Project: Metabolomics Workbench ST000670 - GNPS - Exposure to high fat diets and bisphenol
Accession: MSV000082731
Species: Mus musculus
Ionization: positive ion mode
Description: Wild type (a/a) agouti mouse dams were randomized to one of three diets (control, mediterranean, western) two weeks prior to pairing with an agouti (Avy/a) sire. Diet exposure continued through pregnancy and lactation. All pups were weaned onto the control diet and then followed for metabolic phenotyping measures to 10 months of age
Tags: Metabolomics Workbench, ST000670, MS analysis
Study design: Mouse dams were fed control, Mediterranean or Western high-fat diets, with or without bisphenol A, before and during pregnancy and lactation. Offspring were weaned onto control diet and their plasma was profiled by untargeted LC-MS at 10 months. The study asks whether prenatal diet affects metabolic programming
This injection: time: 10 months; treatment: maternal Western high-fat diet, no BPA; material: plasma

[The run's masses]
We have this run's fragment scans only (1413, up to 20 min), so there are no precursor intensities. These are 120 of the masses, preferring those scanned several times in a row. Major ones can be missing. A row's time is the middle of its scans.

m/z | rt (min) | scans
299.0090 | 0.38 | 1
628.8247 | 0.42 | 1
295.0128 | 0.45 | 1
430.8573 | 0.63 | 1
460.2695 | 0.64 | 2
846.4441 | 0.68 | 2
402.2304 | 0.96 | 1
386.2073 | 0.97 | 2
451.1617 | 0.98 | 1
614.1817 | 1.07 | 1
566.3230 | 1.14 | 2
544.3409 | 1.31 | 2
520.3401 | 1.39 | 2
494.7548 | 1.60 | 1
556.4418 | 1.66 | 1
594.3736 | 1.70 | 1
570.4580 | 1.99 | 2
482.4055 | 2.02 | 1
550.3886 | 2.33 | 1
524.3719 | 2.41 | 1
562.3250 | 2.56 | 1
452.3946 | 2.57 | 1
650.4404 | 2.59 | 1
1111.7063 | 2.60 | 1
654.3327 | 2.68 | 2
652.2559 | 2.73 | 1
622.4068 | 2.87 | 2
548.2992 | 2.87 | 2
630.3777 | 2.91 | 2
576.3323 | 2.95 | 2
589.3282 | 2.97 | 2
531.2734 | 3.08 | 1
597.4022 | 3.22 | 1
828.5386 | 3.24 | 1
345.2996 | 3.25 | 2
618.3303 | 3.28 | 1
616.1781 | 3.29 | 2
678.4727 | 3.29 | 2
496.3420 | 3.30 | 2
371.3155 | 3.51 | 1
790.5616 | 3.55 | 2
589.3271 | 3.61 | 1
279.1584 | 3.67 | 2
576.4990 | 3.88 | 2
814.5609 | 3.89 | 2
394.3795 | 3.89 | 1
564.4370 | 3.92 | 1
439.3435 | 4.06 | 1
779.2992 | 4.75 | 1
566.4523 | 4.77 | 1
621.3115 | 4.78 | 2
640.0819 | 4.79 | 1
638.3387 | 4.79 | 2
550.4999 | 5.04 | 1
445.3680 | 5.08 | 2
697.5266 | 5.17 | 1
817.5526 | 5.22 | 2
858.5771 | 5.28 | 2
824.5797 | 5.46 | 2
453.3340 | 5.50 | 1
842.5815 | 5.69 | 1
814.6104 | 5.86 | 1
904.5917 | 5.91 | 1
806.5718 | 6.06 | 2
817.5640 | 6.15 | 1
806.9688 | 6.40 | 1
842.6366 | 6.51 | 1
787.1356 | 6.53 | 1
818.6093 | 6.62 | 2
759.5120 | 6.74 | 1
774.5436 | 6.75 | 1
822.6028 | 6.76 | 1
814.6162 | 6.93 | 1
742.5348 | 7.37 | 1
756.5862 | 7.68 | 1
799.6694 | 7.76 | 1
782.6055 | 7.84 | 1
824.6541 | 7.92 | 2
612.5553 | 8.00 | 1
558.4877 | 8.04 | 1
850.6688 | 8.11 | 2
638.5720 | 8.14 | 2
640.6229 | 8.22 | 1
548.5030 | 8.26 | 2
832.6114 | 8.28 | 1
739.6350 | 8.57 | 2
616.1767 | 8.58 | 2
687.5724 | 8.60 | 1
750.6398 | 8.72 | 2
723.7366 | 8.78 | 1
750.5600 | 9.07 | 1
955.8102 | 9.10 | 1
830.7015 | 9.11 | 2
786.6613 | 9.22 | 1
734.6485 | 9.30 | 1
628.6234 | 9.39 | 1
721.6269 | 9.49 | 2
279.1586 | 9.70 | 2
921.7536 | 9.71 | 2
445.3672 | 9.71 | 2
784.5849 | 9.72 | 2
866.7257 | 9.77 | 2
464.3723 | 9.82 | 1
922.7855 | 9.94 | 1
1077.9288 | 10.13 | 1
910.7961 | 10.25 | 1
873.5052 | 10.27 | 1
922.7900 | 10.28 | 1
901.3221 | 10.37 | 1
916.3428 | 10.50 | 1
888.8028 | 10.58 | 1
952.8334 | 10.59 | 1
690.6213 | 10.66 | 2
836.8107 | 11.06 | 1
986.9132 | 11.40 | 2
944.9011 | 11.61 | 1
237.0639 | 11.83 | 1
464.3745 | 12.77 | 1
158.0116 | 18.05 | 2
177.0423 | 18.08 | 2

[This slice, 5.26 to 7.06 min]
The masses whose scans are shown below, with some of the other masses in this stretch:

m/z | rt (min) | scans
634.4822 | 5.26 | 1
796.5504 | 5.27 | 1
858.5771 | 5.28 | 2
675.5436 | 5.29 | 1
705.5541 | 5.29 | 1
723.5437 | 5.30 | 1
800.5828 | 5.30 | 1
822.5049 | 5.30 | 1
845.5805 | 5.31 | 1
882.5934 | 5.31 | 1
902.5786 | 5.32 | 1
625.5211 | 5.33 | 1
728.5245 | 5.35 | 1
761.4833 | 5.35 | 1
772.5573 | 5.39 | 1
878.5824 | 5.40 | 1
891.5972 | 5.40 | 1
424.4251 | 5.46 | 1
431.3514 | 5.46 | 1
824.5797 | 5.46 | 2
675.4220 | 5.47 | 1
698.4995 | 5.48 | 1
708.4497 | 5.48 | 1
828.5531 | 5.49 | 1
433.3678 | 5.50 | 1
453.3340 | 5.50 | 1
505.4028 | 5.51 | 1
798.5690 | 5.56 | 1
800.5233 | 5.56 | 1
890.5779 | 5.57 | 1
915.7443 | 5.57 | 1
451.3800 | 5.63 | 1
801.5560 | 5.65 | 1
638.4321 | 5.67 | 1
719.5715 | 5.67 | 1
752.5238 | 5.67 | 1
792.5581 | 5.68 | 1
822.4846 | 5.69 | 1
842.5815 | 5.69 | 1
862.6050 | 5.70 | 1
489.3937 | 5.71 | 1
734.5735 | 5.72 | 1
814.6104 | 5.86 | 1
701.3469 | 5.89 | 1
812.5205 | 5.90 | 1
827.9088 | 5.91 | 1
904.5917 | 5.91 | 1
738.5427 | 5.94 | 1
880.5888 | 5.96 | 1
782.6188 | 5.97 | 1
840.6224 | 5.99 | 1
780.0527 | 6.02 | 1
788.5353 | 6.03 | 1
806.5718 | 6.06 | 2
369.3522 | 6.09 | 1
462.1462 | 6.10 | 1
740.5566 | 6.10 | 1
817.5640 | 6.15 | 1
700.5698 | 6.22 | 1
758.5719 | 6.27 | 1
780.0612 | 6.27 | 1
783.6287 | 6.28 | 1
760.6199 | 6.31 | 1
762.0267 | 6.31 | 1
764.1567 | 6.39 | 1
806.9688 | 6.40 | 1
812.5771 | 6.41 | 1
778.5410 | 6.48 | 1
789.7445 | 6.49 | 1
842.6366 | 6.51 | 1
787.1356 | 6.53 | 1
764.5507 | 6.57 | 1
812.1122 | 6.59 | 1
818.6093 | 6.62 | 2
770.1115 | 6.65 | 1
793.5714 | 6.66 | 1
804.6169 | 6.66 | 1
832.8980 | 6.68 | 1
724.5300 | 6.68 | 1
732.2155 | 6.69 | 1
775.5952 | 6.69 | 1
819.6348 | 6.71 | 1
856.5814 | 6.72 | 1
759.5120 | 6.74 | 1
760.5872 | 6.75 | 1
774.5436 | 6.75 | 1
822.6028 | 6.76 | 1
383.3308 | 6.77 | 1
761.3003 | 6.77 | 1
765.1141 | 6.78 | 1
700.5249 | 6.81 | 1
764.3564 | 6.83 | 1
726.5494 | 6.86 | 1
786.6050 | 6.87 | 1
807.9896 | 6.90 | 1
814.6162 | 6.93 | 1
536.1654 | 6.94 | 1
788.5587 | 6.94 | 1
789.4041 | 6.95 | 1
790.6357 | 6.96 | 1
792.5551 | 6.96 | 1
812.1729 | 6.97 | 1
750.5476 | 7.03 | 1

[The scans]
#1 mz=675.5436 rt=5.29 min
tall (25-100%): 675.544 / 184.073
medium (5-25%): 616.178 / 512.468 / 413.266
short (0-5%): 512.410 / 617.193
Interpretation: Lipid: SM 32:1;O2 (C37H75N2O6P, [M+H]+).

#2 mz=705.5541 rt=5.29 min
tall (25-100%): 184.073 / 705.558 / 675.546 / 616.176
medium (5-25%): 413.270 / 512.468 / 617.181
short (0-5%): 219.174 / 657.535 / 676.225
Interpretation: Losses from the precursor: CH2O to 675.546. Ion formula probably C38H78N2O7P+. (p = 0.83)

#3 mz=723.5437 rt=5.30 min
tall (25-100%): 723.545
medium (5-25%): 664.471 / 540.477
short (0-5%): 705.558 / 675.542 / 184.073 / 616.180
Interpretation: Losses from the precursor: C3H9N to 664.471. C39H77N2NaO6P+; most likely C39H77N2O6P as [M+Na]+. No structure assigned. (p = 0.83) Likely class: Sphingolipids.

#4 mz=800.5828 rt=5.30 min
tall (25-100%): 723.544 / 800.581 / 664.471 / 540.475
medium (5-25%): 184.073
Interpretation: Ion formula probably C44H83NO9P+. A better scan would help confirm this.

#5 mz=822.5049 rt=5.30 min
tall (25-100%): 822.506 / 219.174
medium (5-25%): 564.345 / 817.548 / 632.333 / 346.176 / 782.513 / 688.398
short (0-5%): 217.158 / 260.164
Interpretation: Ion formula probably C48H69N3NaO7+. (p = 0.61).
Structure candidates for C48H69N3O7 [M+Na]+, most likely first: CC(C)(C)c1cc(Cn2c(=O)n(Cc3cc(C(C)(C)C)c(O)c(C(C)(C)C)c3)c(=O)n(C(O)c3cc(C(C)(C)C)c(O)c(C(C)(C)C)c3)c2=O)cc(C(C)(C)C)c1O (in silico) 5% | CC(C)(C)c1cc(Cn2c(=O)n(Cc3cc(C(C)(C)C)c(O)c(C(C)(C)C)c3)c(=O)n(Cc3cc(C(C)(C)C)c(O)c(C(C)(C)CO)c3)c2=O)cc(C(C)(C)C)c1O (in silico) 5% | CC(C)(C)c1cc(Cn2c(=O)n(Cc3cc(C(C)(C)C)c(O)c(C(C)(C)C)c3)c(=O)n(Cc3cc(C(C)(C)C)c(O)c(C(C)(C)C)c3O)c2=O)cc(C(C)(C)C)c1O (in silico) 3% | none of these 87%

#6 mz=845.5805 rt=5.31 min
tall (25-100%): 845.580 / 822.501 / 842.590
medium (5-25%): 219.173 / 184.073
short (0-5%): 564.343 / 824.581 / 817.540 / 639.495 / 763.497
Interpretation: Ion formula probably C48H82N2O8P+. A better scan would help confirm this.

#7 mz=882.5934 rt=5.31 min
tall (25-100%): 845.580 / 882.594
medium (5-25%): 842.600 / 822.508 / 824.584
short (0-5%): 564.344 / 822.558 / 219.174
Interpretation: Ion formula probably C46H85NNaO13+. Another ion of the same compound would help confirm this.

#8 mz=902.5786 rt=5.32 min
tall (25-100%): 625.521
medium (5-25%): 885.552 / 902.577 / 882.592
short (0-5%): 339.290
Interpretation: PI 38:5, C47H81O13P, [M+NH4]+; phosphatidylinositol by its class-specific fragments.

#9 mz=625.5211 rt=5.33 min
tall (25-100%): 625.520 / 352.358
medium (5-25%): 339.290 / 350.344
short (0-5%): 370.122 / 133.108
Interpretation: Likely siloxane background ion. A better scan would help confirm this. (p = 0.93)

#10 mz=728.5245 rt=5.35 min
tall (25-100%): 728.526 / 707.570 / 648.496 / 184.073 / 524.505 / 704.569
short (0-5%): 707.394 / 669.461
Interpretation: Ion formula probably C40H75NO8P+. A better scan would help confirm this.

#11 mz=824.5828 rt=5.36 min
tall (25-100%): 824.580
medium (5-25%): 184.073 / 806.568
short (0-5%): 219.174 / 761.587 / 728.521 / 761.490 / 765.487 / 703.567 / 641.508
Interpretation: Losses from the precursor: H2O to 806.568. Assigned ions: 806.568 C46H81NO8P+, 728.521 C40H75NO8P+, 219.174 C15H23O+, 184.073 C5H15NO4P+. Likely the lipid PC 38:5;O (C46H82NO9P, [M+H]+). (p = 0.72)

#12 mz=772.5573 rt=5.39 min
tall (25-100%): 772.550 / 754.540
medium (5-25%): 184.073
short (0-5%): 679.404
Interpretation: Losses from the precursor: H2O to 754.540. Tentatively the lipid PC 34:3;O (C42H78NO9P, [M+H]+). (p = 0.64)

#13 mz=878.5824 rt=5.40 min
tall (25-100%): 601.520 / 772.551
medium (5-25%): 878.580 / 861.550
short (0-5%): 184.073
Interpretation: Ion formula C45H85NO13P+; adduct and structure open. (p = 0.93)

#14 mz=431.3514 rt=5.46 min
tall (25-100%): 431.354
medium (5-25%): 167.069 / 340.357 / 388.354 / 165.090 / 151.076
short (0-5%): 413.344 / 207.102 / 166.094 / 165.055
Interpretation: Ion formula probably C28H47O3+. A better scan would help confirm this. (p = 0.70).
Structure candidates for C28H46O3 [M+H]+, most likely first: CC1=C(C)C2=C(CCC(C)(CCCC(C)CCCC(C)CCCC(C)C)O2)C(=O)C1=O 7% | CC(=CCC1=C(O)C(C)=C(C)C(=O)C1=O)CCCC(C)CCCC(C)CCCC(C)C 4% | Cc1c(O)cc2c(c1C)OC(C)(CCCC(C)CCCC(C)CCCC(C)C)CC2=O 3% | none of these 86%

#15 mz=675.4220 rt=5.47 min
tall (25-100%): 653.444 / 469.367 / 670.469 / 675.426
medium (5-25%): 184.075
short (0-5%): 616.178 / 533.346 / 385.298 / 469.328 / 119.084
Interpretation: Ion formula probably C40H60NaO7+. Another ion of the same compound would help confirm this. Much of the strong signal is not assigned to this ion.

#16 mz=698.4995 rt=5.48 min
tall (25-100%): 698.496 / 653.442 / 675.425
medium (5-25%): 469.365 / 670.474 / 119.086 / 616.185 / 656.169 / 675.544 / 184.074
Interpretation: Losses from the precursor: C2H7N to 653.442. Low-mass fragments fit 119.086 C9H11+.

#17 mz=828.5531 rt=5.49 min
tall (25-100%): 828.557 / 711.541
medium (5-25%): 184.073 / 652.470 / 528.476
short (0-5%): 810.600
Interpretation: Ion formula probably C48H79NO8P+. (p = 0.61)

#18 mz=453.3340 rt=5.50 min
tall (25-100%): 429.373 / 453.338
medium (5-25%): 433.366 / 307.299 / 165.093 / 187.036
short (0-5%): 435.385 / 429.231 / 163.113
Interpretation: Ion formula probably C28H46NaO3+. Another ion of the same compound would help confirm this. Much of the strong signal is not assigned to this ion.

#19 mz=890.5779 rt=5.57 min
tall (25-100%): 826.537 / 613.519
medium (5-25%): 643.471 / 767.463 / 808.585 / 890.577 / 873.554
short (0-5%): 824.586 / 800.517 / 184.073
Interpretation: Fragments are those of a phosphatidylinositol. Mass fits PI 37:4, C46H81O13P, as [M+NH4]+. Sum composition; the individual chains are not resolved.

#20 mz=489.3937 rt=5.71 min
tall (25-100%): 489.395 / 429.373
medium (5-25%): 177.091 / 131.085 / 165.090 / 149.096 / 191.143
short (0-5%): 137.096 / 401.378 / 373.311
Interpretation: Assigned ions: 429.373 C29H49O2+, 177.091 C11H13O2+. Ion formula C31H53O4+; adduct and structure open. (p = 0.98)

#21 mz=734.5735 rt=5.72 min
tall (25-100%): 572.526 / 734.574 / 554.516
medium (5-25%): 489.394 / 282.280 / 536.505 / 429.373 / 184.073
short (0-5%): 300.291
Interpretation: Peaks explained: 572.526 C34H70NO5+, 554.516 C34H68NO4+, 282.280 C18H36NO+. Ion formula C40H80NO10+; adduct and structure open. (p = 1.00) Likely class: Sphingolipids.

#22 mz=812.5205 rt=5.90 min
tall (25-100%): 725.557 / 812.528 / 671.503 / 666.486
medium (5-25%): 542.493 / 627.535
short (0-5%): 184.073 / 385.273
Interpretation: Assigned ions: 627.535 C41H71O4+, 542.493 C36H64NO2+. phosphatidylethanolamine; PE 42:10; C47H74NO8P; [M+H]+. Sum composition; the individual chains are not resolved.

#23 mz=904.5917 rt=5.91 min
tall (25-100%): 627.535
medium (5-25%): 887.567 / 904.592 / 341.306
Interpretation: Assigned ions: 887.567 C47H84O13P+, 627.535 C41H71O4+, 341.306 C21H41O3+. C47H87NO13P+; most likely C47H83O13P as [M+NH4]+. No structure assigned. (p = 0.99) Likely class: Glycerophospholipids.

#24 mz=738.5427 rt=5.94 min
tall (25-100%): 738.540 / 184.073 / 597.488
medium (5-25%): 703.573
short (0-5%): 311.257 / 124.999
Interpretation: Level 3: PC O-34:5 | C42H76NO7P | [M+H]+.

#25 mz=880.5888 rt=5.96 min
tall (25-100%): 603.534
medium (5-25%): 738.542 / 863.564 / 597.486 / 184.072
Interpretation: Peaks explained: 863.564 C45H84O13P+, 603.534 C39H71O4+, 597.486 C32H70O7P+. Level 3: PI 36:2 | C45H83O13P | [M+NH4]+.

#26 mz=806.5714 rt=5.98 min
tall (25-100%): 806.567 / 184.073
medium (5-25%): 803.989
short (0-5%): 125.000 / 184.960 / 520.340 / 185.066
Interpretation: Fragment formulas: 520.340 C26H51NO7P+, 184.073 C5H15NO4P+, 125.000 C2H6O4P+. PC 38:6, C46H80NO8P, [M+H]+; phosphatidylcholine by its class-specific fragments.

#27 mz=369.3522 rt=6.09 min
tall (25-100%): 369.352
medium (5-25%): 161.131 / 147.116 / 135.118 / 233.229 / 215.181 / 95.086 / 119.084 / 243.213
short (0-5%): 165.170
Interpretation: Ion formula C27H45+; adduct and structure open. (p = 0.98) Likely class: Steroids and steroid derivatives.

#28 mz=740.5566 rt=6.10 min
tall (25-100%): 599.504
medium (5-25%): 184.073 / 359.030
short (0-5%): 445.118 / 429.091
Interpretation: Ion formula C42H79NO7P+; adduct and structure open. (p = 0.91)

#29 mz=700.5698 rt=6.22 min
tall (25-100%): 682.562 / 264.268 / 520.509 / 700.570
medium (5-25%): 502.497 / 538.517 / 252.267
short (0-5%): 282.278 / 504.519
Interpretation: Fragments: 682.562 C40H76NO7+, 520.509 C34H66NO2+, 264.268 C18H34N+. Lipid: HexCer 18:1;O2/16:0 (C40H77NO8, [M+H]+).

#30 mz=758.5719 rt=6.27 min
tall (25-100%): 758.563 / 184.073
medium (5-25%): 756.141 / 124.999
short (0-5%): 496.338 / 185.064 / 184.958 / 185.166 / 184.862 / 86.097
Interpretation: Fragments are those of a phosphatidylcholine. Mass fits PC 34:2, C42H80NO8P, as [M+H]+.

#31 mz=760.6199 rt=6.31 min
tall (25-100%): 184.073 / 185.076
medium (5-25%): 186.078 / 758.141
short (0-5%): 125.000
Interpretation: ether phosphatidylcholine; PC O-35:1; C43H86NO7P; [M+H]+.

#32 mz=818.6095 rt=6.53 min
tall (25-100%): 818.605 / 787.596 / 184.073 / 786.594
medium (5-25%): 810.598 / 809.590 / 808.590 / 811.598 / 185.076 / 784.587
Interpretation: ether phosphatidylcholine; PC O-40:7; C48H84NO7P; [M+H]+. Only the total of carbons and double bonds is known.

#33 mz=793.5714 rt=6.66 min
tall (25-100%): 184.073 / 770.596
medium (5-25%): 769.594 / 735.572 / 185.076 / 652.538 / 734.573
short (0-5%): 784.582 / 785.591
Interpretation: Ion formula probably C41H82N2O10P+.

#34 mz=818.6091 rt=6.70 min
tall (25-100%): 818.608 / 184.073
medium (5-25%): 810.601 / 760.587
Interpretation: Lipid: PC O-40:7 (C48H84NO7P, [M+H]+).

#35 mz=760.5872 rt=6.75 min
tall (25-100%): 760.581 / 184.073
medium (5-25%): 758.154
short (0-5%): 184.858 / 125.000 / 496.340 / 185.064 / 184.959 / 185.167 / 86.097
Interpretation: [M+H]+ of PC 34:1, C42H82NO8P (rule-based lipid annotation).

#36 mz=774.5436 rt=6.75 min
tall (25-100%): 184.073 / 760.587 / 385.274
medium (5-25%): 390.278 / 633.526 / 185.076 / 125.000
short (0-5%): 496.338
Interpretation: Ion formula C45H77NO7P+; adduct and structure open. (p = 0.99) Likely class: Glycerophospholipids.

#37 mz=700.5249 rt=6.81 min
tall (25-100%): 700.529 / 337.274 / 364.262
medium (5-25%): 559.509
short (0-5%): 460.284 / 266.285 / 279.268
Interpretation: Ion formula C39H75NO7P+; adduct and structure open. (p = 1.00) Likely class: Glycerophospholipids.

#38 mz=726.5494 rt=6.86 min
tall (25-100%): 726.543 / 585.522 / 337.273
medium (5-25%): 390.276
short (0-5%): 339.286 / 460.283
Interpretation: Fragments: 585.522 C39H69O3+, 337.273 C21H37O3+. Ion formula C41H77NO7P+; adduct and structure open. (p = 0.99) Likely class: Glycerophospholipids.

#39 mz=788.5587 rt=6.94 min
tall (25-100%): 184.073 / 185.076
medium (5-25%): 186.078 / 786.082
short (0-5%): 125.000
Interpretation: Level 3: PC O-38:8 | C46H78NO7P | [M+H]+.

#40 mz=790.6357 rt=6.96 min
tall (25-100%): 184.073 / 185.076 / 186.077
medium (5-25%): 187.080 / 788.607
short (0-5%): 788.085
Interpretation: [M+H]+ of PC 36:0, C44H88NO8P (rule-based lipid annotation). Sum composition; the individual chains are not resolved.

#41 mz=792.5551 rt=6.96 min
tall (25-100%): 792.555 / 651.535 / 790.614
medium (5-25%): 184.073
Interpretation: Ion formula C45H79NO8P+; adduct and structure open. (p = 0.96) Likely class: Glycerophospholipids.

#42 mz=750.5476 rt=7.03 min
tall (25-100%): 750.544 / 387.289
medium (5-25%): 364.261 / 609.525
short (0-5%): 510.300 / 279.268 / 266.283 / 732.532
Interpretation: Fragments: 510.300 C27H45NO6P+, 387.289 C25H39O3+. Ion formula C43H77NO7P+; adduct and structure open. (p = 1.00) Likely class: Glycerophospholipids.

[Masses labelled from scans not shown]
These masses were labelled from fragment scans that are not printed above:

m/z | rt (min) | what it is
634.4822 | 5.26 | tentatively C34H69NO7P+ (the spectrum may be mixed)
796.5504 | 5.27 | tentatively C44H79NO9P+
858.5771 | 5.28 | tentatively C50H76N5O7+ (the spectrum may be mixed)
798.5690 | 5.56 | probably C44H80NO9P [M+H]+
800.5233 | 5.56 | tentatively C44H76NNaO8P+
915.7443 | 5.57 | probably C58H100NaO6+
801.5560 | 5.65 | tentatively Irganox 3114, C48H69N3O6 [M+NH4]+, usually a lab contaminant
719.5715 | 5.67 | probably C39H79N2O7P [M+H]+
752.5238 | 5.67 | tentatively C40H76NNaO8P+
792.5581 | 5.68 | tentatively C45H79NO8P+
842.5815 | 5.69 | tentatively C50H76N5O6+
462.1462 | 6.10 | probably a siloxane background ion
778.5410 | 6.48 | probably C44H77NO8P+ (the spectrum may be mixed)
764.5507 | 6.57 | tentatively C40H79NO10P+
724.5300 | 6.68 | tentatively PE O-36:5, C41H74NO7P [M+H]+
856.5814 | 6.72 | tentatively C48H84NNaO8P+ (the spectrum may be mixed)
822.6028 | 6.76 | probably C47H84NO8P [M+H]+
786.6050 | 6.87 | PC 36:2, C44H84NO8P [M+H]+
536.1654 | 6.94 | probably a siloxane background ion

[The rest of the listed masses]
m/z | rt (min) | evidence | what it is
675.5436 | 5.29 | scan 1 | SM 32:1;O2, C37H75N2O6P [M+H]+
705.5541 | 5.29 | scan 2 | tentatively C38H78N2O7P+
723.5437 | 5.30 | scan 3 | probably C39H77N2O6P [M+Na]+
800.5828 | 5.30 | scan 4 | tentatively C44H83NO9P+
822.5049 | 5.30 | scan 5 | tentatively C48H69N3NaO7+
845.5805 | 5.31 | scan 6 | tentatively C48H82N2O8P+
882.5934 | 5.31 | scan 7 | tentatively C46H85NNaO13+
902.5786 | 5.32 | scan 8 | PI 38:5, C47H81O13P [M+NH4]+
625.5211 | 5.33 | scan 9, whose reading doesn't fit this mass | unassigned
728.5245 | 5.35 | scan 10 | tentatively C40H75NO8P+
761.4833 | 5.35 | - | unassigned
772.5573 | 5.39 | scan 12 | tentatively PC 34:3;O, C42H78NO9P [M+H]+
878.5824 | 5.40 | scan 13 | C45H85NO13P+
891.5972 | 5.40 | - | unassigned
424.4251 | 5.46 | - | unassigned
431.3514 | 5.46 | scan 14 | tentatively C28H47O3+
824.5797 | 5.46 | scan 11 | likely PC 38:5;O, C46H82NO9P [M+H]+
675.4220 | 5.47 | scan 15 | tentatively C40H60NaO7+ (the spectrum may be mixed)
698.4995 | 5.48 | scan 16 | unassigned
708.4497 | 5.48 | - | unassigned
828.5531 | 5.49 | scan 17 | tentatively C48H79NO8P+
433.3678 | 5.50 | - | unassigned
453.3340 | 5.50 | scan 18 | tentatively C28H46NaO3+ (the spectrum may be mixed)
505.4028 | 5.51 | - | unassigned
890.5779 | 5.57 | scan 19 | PI 37:4, C46H81O13P [M+NH4]+
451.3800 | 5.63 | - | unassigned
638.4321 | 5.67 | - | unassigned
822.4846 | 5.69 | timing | probably [M+K]+ of the molecule that gives 801.5560 (tentatively Irganox 3114), usually a lab contaminant
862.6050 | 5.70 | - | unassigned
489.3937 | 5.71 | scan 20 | C31H53O4+
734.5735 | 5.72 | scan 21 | C40H80NO10+
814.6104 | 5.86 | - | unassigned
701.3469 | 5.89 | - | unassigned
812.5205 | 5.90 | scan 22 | PE 42:10, C47H74NO8P [M+H]+
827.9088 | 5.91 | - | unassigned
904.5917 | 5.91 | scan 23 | probably C47H83O13P [M+NH4]+
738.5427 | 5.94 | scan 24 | PC O-34:5, C42H76NO7P [M+H]+
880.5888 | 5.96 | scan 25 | PI 36:2, C45H83O13P [M+NH4]+
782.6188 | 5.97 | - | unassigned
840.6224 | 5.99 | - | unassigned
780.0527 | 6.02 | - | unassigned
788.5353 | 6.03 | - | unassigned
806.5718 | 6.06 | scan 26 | PC 38:6, C46H80NO8P [M+H]+
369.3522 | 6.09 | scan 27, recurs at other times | C27H45+ (perhaps background, or a peak's tail)
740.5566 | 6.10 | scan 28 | C42H79NO7P+
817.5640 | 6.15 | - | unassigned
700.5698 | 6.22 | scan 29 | HexCer 18:1;O2/16:0, C40H77NO8 [M+H]+
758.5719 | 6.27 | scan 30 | PC 34:2, C42H80NO8P [M+H]+
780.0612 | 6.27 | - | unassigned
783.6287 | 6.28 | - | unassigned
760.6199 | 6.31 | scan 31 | PC O-35:1, C43H86NO7P [M+H]+
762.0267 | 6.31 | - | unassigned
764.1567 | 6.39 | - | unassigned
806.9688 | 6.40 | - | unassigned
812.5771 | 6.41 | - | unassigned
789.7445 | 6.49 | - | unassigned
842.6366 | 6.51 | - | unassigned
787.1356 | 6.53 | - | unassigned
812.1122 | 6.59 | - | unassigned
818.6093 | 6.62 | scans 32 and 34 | PC O-40:7, C48H84NO7P [M+H]+
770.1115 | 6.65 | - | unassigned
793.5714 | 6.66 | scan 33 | tentatively C41H82N2O10P+
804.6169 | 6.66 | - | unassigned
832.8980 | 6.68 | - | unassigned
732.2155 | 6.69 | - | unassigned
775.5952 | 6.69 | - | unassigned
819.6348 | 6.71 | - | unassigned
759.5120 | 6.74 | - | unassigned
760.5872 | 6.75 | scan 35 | PC 34:1, C42H82NO8P [M+H]+
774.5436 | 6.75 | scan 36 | C45H77NO7P+
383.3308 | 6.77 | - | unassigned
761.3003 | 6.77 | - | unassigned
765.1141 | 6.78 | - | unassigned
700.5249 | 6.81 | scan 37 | C39H75NO7P+
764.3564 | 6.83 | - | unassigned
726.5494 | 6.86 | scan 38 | C41H77NO7P+
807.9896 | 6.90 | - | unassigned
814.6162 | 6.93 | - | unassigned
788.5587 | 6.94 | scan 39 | PC O-38:8, C46H78NO7P [M+H]+
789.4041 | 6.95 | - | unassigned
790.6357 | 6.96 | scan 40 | PC 36:0, C44H88NO8P [M+H]+
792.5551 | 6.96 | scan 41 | C45H79NO8P+
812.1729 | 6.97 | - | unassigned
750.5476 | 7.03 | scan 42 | C43H77NO7P+

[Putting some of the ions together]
- At 5.65 min, 2 masses probably come from one molecule, tentatively Irganox 3114 (C48H69N3O6), usually a lab contaminant: 801.5560 [M+NH4]+ and 822.4846 [M+K]+.